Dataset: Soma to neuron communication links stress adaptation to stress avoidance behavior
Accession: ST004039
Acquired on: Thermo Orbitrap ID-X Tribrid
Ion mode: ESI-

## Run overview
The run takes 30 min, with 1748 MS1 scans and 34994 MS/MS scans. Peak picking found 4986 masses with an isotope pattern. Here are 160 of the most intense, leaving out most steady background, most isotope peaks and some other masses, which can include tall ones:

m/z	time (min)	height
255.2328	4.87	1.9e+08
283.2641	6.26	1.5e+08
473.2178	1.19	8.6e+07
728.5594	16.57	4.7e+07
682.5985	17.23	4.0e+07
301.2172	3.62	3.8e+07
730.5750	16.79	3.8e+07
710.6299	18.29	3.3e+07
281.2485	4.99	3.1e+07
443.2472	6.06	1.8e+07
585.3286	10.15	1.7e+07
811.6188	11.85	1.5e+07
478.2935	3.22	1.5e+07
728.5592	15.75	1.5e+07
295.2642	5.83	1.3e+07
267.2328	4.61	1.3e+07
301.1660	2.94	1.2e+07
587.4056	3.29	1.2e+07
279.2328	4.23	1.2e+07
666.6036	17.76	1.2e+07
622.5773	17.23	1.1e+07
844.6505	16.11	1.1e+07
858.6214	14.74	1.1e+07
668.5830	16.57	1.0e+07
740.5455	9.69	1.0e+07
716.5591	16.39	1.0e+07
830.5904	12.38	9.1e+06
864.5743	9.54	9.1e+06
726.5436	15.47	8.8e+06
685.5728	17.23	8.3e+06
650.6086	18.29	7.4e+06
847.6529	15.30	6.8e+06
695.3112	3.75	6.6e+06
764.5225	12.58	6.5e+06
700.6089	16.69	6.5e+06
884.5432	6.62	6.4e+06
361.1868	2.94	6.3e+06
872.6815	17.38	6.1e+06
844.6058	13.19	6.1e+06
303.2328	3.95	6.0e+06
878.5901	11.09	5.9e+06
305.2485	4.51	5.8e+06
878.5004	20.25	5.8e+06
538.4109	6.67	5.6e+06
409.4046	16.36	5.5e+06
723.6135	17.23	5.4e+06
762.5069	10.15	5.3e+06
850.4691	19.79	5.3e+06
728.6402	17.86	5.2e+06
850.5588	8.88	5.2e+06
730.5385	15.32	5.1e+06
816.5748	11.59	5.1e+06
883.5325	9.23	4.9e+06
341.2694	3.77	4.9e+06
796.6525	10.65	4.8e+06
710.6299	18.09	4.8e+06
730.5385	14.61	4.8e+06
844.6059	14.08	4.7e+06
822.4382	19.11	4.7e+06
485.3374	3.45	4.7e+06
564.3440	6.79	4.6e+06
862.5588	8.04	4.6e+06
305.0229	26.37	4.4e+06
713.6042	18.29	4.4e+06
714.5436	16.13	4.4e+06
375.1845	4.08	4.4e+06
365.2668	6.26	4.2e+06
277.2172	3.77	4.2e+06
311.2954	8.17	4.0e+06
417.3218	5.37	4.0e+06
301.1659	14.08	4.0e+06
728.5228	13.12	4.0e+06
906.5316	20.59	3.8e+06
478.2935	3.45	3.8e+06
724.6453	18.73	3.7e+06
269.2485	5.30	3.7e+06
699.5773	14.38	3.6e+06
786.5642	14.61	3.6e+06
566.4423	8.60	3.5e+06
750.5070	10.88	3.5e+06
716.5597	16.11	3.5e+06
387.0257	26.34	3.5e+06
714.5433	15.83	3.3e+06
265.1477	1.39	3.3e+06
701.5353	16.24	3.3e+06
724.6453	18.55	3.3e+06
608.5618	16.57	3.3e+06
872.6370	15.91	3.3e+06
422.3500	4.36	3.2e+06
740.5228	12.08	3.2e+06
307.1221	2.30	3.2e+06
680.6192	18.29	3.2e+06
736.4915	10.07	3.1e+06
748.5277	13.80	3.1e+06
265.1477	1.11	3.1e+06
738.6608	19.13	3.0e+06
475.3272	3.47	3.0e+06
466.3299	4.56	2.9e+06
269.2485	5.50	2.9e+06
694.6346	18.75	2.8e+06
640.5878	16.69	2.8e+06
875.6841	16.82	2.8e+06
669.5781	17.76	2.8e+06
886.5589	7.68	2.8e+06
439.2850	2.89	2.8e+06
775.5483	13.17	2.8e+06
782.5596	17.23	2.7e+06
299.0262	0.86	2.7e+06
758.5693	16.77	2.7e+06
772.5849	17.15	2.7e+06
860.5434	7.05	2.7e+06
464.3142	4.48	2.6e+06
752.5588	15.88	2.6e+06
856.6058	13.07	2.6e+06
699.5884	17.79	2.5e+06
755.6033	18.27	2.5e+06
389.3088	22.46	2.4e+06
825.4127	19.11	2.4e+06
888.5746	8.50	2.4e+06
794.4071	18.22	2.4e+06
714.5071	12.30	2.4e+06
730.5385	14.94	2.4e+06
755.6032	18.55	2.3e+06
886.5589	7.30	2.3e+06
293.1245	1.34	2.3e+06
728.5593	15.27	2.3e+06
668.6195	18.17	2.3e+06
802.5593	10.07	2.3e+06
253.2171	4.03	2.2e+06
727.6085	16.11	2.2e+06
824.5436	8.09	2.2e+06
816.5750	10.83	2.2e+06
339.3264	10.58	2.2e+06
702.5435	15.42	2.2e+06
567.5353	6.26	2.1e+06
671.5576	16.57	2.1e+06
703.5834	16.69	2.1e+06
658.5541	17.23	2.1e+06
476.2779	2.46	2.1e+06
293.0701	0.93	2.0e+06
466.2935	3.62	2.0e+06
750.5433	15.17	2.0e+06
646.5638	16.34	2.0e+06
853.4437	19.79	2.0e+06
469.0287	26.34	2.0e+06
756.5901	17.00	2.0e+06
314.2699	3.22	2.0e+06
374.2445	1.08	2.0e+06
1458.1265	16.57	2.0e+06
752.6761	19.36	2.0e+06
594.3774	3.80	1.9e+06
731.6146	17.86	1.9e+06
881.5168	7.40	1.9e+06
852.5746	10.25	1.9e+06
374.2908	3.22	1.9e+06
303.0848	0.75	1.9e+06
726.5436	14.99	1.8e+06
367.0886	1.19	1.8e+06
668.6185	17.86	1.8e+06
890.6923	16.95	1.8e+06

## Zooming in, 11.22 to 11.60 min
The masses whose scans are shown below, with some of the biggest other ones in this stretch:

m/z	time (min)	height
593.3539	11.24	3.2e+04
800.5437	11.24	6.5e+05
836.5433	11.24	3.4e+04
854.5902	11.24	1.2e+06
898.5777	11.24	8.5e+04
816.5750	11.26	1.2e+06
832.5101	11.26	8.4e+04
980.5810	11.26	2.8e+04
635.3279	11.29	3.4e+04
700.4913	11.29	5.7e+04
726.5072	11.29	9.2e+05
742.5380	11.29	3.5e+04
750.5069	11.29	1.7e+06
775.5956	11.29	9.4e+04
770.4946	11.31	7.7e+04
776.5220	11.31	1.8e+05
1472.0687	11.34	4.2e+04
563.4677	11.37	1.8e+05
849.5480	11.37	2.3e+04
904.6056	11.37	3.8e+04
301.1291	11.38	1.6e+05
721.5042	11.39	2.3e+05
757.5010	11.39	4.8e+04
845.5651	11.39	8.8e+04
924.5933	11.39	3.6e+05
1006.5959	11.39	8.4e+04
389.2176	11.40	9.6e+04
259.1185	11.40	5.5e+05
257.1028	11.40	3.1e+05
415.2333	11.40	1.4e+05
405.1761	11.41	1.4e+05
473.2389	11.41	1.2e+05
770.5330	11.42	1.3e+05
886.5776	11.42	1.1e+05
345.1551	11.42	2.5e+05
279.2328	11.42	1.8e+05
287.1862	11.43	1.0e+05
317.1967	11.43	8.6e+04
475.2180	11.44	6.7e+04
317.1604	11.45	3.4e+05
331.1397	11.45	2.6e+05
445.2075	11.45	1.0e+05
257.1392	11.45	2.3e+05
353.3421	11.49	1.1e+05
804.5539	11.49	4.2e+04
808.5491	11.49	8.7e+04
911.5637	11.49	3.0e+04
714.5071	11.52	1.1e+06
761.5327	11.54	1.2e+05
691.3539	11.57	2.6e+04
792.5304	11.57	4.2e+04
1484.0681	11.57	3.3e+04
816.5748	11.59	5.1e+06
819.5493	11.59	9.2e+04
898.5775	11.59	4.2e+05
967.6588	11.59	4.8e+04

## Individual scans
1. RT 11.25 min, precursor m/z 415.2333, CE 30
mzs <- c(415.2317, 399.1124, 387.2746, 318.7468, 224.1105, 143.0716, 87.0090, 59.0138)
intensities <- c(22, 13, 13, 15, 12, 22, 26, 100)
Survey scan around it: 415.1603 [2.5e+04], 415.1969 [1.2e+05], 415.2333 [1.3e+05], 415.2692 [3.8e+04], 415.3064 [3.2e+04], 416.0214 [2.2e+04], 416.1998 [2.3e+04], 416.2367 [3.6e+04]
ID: Assigned ions: 143.0716 C7H11O3-, 87.0090 C3H3O3-, 59.0138 C2H3O2-. The ion is C21H35O8-.

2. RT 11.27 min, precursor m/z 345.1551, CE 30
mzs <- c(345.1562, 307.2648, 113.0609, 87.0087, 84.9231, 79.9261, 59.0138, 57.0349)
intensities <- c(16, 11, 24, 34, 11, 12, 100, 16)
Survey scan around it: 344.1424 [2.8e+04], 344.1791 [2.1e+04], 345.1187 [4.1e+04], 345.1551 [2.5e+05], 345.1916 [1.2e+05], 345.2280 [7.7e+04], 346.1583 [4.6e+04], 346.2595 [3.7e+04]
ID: Assigned product ions: 113.0609 C6H9O2-, 87.0087 C3H3O3-, 59.0138 C2H3O2-, 57.0349 C3H5O-. The ion is C16H25O8-.

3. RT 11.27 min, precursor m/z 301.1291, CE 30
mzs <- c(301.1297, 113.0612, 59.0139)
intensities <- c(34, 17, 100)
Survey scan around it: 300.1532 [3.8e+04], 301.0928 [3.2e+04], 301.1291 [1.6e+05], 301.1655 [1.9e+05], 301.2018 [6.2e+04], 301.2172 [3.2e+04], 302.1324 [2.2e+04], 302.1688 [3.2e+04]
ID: The ion is C14H21O7-.

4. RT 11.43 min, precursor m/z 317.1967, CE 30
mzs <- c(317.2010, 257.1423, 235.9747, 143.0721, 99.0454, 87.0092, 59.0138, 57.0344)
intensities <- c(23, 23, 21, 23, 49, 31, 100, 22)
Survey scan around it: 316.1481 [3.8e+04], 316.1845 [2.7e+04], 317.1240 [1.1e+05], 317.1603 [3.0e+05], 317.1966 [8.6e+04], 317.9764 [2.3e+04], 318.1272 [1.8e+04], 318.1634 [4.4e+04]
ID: Fragment formulas: 99.0454 C5H7O2-, 87.0092 C3H3O3-, 59.0138 C2H3O2-. The ion is C16H29O6-.

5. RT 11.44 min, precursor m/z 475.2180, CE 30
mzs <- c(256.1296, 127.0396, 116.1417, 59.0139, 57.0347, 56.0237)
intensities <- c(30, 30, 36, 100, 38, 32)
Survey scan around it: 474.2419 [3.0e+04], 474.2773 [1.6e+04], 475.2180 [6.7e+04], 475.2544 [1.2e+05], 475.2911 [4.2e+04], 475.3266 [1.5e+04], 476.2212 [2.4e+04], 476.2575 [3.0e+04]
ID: The ion is C22H35O11-. This ion alone may not settle the call.

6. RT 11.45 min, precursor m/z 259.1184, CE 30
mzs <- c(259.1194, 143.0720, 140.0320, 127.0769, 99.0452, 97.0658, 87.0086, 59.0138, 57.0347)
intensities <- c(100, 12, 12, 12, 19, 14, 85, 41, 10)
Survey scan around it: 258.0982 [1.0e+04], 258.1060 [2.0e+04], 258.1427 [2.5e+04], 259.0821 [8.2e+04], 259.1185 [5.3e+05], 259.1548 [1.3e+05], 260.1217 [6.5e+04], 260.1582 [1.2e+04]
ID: The ion is C12H19O6-.

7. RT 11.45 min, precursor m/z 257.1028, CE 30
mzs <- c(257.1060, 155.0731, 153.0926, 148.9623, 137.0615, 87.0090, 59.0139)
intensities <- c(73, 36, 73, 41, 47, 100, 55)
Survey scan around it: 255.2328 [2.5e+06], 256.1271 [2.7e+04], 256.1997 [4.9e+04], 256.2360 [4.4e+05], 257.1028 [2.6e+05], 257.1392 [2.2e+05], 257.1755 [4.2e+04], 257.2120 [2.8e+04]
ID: Fragments: 153.0926 C9H13O2-, 87.0090 C3H3O3-. The ion is C12H17O6-.

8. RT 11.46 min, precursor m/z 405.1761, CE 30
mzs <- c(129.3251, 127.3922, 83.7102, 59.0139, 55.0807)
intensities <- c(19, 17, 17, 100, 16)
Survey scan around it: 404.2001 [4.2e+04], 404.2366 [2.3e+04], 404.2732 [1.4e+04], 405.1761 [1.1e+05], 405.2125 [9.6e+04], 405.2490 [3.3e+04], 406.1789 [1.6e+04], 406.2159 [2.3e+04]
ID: The ion is C18H29O10-. This scan alone may not settle the call. The spectrum may be mixed.

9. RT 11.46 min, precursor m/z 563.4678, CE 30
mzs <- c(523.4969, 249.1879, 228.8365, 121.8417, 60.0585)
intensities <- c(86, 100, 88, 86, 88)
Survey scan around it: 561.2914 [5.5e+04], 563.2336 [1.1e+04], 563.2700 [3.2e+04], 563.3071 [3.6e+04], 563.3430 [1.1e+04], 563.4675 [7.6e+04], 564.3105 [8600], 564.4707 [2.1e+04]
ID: Ion formula probably C35H63O5-. This scan alone may not settle the call. Much of the strong signal is not assigned to this ion. The spectrum may be mixed.

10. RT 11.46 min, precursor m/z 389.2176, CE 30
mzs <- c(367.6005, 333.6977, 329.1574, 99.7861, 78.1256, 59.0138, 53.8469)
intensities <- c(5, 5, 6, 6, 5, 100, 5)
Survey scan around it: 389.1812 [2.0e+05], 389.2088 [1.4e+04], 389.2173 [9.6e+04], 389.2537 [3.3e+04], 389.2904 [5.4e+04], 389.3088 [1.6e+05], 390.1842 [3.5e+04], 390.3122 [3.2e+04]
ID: The ion is C19H33O8-. The spectrum may be mixed.

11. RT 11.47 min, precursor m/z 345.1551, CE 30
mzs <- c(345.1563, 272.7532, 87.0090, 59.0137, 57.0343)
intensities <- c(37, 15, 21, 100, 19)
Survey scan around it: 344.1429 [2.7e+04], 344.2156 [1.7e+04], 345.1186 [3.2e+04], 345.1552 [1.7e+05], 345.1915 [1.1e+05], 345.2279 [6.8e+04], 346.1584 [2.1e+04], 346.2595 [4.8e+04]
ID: Fragments: 87.0090 C3H3O3-, 59.0137 C2H3O2-, 57.0343 C3H5O-. The ion is C16H25O8-.

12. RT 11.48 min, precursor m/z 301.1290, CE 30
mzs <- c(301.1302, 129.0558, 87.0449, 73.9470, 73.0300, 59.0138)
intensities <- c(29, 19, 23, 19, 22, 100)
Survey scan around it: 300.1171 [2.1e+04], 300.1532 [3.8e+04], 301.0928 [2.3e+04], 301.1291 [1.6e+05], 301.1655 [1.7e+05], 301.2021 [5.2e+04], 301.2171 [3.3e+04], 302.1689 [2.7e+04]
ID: Fragment formulas: 87.0449 C4H7O2-, 59.0138 C2H3O2-. The ion is C14H21O7-.

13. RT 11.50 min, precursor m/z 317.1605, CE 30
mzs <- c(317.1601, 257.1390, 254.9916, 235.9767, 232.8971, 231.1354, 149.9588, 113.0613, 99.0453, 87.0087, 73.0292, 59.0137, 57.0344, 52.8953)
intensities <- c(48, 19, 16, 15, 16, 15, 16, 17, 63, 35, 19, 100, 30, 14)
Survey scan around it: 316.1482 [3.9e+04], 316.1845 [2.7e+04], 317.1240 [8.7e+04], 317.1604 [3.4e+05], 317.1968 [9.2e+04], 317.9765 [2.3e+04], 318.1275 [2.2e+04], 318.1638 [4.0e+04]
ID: Fragment formulas: 257.1390 C13H21O5-, 99.0453 C5H7O2-, 87.0087 C3H3O3-, 73.0292 C3H5O2-, 59.0137 C2H3O2-, 57.0344 C3H5O-. The ion is C15H25O7-.

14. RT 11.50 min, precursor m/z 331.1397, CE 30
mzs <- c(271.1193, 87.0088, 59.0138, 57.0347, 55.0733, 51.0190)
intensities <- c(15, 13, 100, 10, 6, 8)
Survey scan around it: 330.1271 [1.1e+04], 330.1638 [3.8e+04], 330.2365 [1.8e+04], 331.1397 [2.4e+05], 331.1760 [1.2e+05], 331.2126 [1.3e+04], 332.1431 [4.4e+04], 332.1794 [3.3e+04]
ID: The ion is C15H23O8-.

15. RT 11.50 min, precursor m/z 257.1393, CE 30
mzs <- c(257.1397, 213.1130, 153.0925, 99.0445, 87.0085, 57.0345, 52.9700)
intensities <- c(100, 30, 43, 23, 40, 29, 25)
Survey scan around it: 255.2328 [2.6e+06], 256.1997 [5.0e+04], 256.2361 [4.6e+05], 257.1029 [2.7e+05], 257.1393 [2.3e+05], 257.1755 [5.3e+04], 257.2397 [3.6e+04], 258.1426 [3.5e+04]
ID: Assigned product ions: 213.1130 C11H17O4-, 153.0925 C9H13O2-, 99.0445 C5H7O2-, 87.0085 C3H3O3-, 57.0345 C3H5O-. The ion is C13H21O5-.

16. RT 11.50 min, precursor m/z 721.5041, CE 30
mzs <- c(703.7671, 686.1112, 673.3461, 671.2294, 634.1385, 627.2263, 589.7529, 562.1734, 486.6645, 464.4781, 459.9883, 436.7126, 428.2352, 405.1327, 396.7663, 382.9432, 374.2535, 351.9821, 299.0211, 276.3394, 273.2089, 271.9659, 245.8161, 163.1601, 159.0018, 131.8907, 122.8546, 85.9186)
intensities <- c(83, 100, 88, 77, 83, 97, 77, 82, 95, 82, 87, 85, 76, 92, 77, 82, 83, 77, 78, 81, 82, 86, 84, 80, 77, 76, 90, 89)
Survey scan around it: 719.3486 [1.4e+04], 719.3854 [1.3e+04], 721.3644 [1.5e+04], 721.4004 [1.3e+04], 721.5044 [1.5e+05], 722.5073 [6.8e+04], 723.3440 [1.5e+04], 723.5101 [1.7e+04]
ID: Ion formula probably C45H69O7-. This scan alone may not settle the call. Much of the strong signal is not assigned to this ion.

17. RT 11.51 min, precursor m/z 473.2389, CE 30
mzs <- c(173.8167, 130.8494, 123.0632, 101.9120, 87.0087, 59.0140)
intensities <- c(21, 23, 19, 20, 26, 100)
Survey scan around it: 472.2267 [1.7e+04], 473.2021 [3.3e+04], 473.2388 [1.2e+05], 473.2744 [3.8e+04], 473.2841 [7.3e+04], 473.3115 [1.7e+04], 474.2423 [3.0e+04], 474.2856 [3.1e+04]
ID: Ion formula probably C23H37O10-. This ion alone may not settle the call. The spectrum may be mixed.

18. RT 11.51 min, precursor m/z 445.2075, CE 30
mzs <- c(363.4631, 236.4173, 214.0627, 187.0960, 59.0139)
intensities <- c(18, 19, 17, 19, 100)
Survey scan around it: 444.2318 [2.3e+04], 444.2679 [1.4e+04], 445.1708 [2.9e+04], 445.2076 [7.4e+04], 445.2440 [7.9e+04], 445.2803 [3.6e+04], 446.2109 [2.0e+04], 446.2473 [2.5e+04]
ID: Ion formula probably C21H33O10-. This scan alone may not settle the call. The spectrum may be mixed.

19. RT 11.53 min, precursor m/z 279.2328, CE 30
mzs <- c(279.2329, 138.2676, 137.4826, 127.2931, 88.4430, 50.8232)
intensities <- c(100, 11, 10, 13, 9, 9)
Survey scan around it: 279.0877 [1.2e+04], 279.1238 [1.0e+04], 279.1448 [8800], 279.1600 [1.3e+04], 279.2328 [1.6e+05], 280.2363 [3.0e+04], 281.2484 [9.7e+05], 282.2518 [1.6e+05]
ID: Ion formula probably C18H31O2-. This scan alone may not settle the call.

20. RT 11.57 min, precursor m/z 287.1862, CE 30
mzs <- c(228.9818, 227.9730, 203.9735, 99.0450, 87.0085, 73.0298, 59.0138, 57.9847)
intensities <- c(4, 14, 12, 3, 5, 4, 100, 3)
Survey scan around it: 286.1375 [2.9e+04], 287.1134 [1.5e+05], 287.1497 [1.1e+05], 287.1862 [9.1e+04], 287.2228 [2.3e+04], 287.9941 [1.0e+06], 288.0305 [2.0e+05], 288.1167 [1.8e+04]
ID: Ion formula probably C15H27O5-. This ion alone may not settle the call. The spectrum may be mixed.

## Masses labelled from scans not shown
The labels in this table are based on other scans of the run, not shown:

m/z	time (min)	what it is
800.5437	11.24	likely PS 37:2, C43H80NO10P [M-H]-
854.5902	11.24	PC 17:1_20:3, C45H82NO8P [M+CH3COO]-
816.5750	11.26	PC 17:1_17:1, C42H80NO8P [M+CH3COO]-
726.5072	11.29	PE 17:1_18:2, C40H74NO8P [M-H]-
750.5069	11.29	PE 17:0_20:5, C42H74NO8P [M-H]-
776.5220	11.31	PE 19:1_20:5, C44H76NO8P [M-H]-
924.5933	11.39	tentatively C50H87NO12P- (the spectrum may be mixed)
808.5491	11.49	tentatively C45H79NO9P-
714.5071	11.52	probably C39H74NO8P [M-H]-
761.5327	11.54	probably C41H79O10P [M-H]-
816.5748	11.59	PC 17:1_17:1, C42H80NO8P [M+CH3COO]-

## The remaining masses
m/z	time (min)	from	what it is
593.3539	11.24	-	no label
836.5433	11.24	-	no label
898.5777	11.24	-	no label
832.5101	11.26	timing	probably [M-H+CH3COONa]- of the molecule that gives 750.5069 (PE 17:0_20:5)
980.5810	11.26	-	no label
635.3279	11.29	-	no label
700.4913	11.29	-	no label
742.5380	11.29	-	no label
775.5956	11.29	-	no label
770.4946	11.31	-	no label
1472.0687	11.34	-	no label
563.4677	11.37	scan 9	tentatively C35H63O5- (the spectrum may be mixed)
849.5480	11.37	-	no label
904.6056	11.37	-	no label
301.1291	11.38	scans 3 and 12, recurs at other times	C14H21O7- (perhaps background, or a peak's tail)
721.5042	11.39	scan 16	tentatively C45H69O7- (the spectrum may be mixed)
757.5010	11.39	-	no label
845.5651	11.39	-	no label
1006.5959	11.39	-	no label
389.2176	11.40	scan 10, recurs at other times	C19H33O8- (the spectrum may be mixed) (perhaps background, or a peak's tail)
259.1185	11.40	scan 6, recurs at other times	C12H19O6- (perhaps background, or a peak's tail)
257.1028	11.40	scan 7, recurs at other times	C12H17O6- (perhaps background, or a peak's tail)
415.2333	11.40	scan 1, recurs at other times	C21H35O8- (perhaps background, or a peak's tail)
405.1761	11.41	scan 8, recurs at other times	probably C18H29O10- (the spectrum may be mixed) (perhaps background, or a peak's tail)
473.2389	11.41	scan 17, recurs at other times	tentatively C23H37O10- (the spectrum may be mixed) (perhaps background, or a peak's tail)
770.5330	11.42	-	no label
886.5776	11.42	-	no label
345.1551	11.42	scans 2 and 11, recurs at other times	C16H25O8- (perhaps background, or a peak's tail)
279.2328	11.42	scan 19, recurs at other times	tentatively C18H31O2- (perhaps background, or a peak's tail)
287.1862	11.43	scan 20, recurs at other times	tentatively C15H27O5- (the spectrum may be mixed) (perhaps background, or a peak's tail)
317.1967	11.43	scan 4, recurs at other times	C16H29O6- (perhaps background, or a peak's tail)
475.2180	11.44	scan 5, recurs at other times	probably C22H35O11- (perhaps background, or a peak's tail)
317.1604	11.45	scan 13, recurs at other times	C15H25O7- (perhaps background, or a peak's tail)
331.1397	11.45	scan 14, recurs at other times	C15H23O8- (perhaps background, or a peak's tail)
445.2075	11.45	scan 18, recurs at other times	tentatively C21H33O10- (the spectrum may be mixed) (perhaps background, or a peak's tail)
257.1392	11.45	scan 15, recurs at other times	C13H21O5- (perhaps background, or a peak's tail)
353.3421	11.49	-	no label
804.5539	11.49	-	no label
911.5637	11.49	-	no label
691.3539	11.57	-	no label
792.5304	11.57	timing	probably [M+Cl]- of the molecule that gives 816.5748 (PC 17:1_17:1)
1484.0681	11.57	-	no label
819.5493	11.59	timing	probably [M+NO3]- of the molecule that gives 816.5748 (PC 17:1_17:1)
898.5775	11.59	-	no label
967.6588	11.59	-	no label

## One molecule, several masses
- At 11.29 min, 2 masses probably come from one molecule, PE 17:0_20:5 (C42H74NO8P): 750.5069 [M-H]- and 832.5101 [M-H+CH3COONa]-.
- At 11.59 min, 3 masses probably come from one molecule, PC 17:1_17:1 (C42H80NO8P): 816.5748 [M+CH3COO]-, 792.5304 [M+Cl]- and 819.5493 [M+NO3]-.